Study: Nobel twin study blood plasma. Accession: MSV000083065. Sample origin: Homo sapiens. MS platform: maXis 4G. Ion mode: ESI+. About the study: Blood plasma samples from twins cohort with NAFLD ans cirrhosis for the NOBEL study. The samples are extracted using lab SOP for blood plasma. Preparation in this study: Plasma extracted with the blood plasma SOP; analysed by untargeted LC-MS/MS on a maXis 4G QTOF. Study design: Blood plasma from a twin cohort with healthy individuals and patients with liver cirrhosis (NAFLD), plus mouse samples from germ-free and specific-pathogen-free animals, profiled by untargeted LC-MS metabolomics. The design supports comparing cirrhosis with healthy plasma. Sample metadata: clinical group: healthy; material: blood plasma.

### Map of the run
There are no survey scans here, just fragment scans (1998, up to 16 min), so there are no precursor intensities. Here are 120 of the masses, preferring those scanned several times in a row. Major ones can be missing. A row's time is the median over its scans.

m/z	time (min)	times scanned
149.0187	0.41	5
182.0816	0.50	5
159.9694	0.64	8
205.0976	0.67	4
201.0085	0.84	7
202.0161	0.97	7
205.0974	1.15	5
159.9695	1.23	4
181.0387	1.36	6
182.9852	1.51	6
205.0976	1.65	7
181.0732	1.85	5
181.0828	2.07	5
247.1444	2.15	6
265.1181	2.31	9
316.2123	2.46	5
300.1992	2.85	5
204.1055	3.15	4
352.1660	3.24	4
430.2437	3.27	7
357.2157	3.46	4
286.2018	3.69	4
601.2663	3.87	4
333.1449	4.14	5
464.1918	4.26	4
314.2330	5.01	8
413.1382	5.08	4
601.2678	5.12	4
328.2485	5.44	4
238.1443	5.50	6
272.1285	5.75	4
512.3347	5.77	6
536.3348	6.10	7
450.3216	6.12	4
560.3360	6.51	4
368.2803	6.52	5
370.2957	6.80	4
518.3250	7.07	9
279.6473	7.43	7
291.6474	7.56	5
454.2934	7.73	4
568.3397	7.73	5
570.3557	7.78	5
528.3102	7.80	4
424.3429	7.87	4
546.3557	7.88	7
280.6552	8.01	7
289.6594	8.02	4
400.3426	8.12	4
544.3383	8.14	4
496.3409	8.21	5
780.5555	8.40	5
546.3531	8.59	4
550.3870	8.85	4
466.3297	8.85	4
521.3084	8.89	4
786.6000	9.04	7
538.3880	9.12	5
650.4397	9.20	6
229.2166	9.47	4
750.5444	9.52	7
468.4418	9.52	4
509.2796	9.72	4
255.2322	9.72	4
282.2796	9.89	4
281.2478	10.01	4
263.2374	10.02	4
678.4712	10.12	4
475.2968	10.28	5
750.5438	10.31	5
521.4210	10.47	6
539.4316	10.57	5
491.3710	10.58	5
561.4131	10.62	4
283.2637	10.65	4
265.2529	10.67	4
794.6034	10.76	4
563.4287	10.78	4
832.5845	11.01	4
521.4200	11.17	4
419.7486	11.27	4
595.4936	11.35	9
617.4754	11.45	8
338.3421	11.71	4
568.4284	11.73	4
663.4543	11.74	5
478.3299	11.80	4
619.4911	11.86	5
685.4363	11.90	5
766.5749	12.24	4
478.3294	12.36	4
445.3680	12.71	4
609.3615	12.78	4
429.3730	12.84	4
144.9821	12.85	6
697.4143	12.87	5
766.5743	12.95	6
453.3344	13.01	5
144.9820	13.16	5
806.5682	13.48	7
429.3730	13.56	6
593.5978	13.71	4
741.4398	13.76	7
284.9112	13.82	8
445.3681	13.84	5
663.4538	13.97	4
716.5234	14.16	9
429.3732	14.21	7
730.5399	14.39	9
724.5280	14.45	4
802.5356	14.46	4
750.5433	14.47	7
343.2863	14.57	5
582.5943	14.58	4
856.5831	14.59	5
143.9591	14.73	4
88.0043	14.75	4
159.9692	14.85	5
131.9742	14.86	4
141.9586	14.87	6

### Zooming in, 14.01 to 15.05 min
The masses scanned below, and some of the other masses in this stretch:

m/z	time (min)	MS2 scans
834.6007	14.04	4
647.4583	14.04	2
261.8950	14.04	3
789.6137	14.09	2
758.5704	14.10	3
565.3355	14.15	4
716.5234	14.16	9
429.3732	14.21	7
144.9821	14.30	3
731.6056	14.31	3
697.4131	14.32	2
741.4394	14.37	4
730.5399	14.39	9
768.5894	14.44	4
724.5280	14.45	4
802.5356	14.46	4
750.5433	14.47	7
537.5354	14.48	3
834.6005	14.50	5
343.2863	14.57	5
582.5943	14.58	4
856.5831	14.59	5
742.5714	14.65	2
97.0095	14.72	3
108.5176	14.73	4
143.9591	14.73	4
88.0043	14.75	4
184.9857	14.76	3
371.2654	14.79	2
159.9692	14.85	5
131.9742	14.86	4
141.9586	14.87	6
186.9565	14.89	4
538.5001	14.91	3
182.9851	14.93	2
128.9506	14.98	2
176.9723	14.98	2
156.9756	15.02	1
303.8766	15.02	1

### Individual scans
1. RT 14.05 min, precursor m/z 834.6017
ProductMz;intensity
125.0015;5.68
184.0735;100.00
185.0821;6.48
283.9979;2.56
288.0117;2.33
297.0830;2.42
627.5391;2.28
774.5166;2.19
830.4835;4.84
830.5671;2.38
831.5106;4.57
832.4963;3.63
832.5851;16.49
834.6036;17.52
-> Level 3: PC 40:6 | C48H84NO8P | [M+H]+. Sum composition; the individual chains are not resolved.
Peak assignments:
  m/z 184.0735 C5H15NO4P+
  m/z 834.6036 C48H85NO8P+ (precursor)

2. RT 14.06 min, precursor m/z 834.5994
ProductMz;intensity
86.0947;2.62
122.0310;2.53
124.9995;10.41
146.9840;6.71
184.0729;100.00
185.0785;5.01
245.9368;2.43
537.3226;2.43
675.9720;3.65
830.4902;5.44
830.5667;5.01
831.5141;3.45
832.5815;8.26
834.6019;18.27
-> [M+H]+ of PC 40:6, C48H84NO8P. (p = 0.92).
Peak assignments:
  m/z 124.9995 C2H6O4P+
  m/z 146.9840 C4H4O4P+
  m/z 184.0729 C5H15NO4P+
  m/z 834.6019 C48H85NO8P+ (precursor)

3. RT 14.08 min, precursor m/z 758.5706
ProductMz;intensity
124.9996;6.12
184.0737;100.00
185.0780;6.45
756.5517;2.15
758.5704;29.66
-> PC 34:2, C42H80NO8P, [M+H]+; phosphatidylcholine by its class-specific fragments.
Peak assignments:
  m/z 124.9996 C2H6O4P+
  m/z 184.0737 C5H15NO4P+
  m/z 758.5704 C42H81NO8P+ (precursor)

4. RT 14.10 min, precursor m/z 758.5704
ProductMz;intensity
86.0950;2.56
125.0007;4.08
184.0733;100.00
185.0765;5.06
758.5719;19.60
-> phosphatidylcholine; PC 34:2; C42H80NO8P; [M+H]+.
Peak assignments:
  m/z 125.0007 C2H6O4P+
  m/z 184.0733 C5H15NO4P+
  m/z 758.5719 C42H81NO8P+ (precursor)

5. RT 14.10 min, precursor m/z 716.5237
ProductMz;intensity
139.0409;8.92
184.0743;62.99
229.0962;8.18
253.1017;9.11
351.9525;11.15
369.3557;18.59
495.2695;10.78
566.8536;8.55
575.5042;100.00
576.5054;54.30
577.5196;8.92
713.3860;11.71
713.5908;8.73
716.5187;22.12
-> Ion formula C39H75NO8P+; adduct and structure open. (p = 0.99).
Peak assignments:
  m/z 184.0743 C5H15NO4P+
  m/z 253.1017 C20H13+
  m/z 575.5042 C37H67O4+ (loss of C2H8NO4P)
  m/z 577.5196 C37H69O4+ (loss of C2H6NO4P)
  m/z 716.5187 C39H75NO8P+ (precursor)

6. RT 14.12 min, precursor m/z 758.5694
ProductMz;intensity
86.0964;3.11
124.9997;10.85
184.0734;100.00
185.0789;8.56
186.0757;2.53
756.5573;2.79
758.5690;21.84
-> [M+H]+ of PC 34:2, C42H80NO8P (rule-based lipid annotation). Sum composition; the individual chains are not resolved.
Peak assignments:
  m/z 124.9997 C2H6O4P+
  m/z 184.0734 C5H15NO4P+
  m/z 758.5690 C42H81NO8P+ (precursor)

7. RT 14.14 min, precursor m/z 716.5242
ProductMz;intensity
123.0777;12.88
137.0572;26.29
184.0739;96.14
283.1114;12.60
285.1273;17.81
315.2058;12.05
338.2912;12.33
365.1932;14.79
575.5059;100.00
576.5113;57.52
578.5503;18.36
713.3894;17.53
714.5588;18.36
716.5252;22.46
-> Ion formula C39H75NO8P+; adduct and structure open. (p = 0.99).
Peak assignments:
  m/z 184.0739 C5H15NO4P+
  m/z 285.1273 C21H17O+
  m/z 575.5059 C37H67O4+ (loss of C2H8NO4P)
  m/z 576.5113 C33H71NO4P+ (loss of C6H4O4)
  m/z 578.5503 C37H72NO3+ (loss of C2H3O5P)
  m/z 716.5252 C39H75NO8P+ (precursor)

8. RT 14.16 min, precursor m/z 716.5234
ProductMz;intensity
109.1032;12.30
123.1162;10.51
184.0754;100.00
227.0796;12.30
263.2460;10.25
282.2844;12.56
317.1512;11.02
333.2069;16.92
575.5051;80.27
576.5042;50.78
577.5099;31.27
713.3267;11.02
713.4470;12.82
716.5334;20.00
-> Ion formula C39H75NO8P+; adduct and structure open. (p = 0.99).
Peak assignments:
  m/z 123.1162 C9H15+
  m/z 184.0754 C12H10NO+
  m/z 227.0796 C10H13NO5+•
  m/z 317.1512 C15H26O5P+
  m/z 333.2069 C20H29O4+
  m/z 575.5051 C37H67O4+ (loss of C2H8NO4P)

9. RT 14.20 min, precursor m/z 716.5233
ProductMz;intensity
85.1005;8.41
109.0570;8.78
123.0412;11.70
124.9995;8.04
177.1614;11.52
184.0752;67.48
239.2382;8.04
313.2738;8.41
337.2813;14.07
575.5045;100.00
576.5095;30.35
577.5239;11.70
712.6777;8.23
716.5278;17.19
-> Ion formula C39H75NO8P+; adduct and structure open. (p = 1.00).
Peak assignments:
  m/z 85.1005 C6H13+
  m/z 124.9995 C2H6O4P+
  m/z 184.0752 C12H10NO+
  m/z 313.2738 C19H37O3+
  m/z 575.5045 C37H67O4+ (loss of C2H8NO4P)
  m/z 716.5278 C39H75NO8P+ (precursor)

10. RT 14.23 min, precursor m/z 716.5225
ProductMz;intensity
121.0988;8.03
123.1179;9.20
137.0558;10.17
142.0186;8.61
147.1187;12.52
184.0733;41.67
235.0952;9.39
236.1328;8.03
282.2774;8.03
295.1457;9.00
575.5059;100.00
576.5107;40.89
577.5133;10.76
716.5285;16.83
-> Ion formula C39H75NO8P+; adduct and structure open. (p = 0.99).
Peak assignments:
  m/z 184.0733 C5H15NO4P+
  m/z 295.1457 C16H24O3P+
  m/z 575.5059 C37H67O4+ (loss of C2H8NO4P)
  m/z 716.5285 C39H75NO8P+ (precursor)

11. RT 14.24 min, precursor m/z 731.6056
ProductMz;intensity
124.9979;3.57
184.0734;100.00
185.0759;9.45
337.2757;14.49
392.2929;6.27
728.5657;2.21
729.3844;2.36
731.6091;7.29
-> SM 36:1;O2, C41H83N2O6P, [M+H]+; sphingomyelin by its class-specific fragments. Sum composition; the individual chains are not resolved.
Peak assignments:
  m/z 184.0734 C5H15NO4P+
  m/z 392.2929 C20H43NO4P+
  m/z 731.6091 C41H84N2O6P+ (precursor)

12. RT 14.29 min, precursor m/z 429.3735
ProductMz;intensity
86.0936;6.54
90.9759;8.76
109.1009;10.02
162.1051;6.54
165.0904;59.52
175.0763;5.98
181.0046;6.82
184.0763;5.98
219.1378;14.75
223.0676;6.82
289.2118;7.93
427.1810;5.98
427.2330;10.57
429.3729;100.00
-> Ion formula C29H49O2+; adduct and structure open. (p = 0.90).
Peak assignments:
  m/z 109.1009 C8H13+
  m/z 165.0904 C10H13O2+
  m/z 175.0763 C11H11O2+
  m/z 219.1378 C14H19O2+
  m/z 429.3729 C29H49O2+ (precursor)

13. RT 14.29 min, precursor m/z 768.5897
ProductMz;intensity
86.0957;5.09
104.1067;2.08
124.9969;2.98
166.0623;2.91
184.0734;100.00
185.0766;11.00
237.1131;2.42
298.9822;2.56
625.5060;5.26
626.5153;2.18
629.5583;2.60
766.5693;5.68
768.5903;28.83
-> Lipid: PC O-36:4 (C44H82NO7P, [M+H]+).
Peak assignments:
  m/z 86.0957 C5H12N+
  m/z 184.0734 C5H15NO4P+
  m/z 768.5903 C44H83NO7P+ (precursor)

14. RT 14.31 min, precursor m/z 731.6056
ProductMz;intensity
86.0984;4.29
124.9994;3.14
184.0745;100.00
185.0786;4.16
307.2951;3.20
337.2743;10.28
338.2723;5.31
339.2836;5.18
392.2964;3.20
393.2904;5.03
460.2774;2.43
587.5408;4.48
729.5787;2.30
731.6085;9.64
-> sphingomyelin; SM 36:1;O2; C41H83N2O6P; [M+H]+.
Peak assignments:
  m/z 337.2743 C21H37O3+
  m/z 587.5408 C39H71O3+
  m/z 731.6085 C41H84N2O6P+ (precursor)

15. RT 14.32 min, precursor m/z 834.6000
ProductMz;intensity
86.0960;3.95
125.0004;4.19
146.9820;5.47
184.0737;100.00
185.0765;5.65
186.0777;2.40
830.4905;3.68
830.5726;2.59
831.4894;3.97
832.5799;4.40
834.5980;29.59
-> [M+H]+ of PC 40:6, C48H84NO8P. (p = 0.95).
Peak assignments:
  m/z 125.0004 C2H6O4P+
  m/z 184.0737 C5H15NO4P+
  m/z 834.5980 C48H85NO8P+ (precursor)

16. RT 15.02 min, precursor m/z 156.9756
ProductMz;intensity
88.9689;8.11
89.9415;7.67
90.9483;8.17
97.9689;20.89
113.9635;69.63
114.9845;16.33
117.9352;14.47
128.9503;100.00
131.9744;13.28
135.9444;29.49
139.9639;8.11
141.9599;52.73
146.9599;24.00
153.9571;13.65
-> Likely inorganic or metal-containing ion. (p = 0.80)

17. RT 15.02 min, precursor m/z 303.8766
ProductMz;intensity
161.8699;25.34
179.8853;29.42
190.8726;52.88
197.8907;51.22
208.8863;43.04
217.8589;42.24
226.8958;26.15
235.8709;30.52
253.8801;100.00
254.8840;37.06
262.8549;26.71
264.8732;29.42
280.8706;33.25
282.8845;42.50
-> Likely inorganic or metal-containing ion. (p = 0.65)

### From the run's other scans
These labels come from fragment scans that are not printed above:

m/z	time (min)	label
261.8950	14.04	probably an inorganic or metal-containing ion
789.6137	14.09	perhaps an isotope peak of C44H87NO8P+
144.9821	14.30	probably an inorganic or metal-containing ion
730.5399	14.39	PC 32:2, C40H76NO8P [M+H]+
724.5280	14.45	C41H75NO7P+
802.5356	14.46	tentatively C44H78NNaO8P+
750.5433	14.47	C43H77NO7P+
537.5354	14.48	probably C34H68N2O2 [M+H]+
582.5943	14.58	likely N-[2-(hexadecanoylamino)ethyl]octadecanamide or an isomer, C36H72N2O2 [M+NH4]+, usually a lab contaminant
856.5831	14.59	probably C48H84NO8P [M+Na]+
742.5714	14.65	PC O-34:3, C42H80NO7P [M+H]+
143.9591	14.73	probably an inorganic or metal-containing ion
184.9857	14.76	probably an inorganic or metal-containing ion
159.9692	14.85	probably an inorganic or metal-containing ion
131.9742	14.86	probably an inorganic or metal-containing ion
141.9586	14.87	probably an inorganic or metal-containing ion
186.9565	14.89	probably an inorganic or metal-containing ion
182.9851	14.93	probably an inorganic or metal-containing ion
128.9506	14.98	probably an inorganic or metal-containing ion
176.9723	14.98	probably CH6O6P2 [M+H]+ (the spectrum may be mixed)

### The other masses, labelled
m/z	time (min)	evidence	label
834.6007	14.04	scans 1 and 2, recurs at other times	PC 40:6, C48H84NO8P [M+H]+ (perhaps background, or a peak's tail)
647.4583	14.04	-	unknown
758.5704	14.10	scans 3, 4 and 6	PC 34:2, C42H80NO8P [M+H]+
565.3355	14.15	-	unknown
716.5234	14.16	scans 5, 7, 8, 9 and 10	C39H75NO8P+
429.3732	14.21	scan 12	C29H49O2+
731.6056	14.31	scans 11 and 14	SM 36:1;O2, C41H83N2O6P [M+H]+
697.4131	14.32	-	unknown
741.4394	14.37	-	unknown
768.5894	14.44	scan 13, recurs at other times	PC O-36:4, C44H82NO7P [M+H]+ (perhaps background, or a peak's tail)
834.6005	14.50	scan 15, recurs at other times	PC 40:6, C48H84NO8P [M+H]+ (perhaps background, or a peak's tail)
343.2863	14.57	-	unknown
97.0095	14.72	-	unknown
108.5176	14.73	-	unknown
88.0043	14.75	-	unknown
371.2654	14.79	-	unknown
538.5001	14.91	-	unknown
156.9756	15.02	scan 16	probably an inorganic or metal-containing ion
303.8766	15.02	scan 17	probably an inorganic or metal-containing ion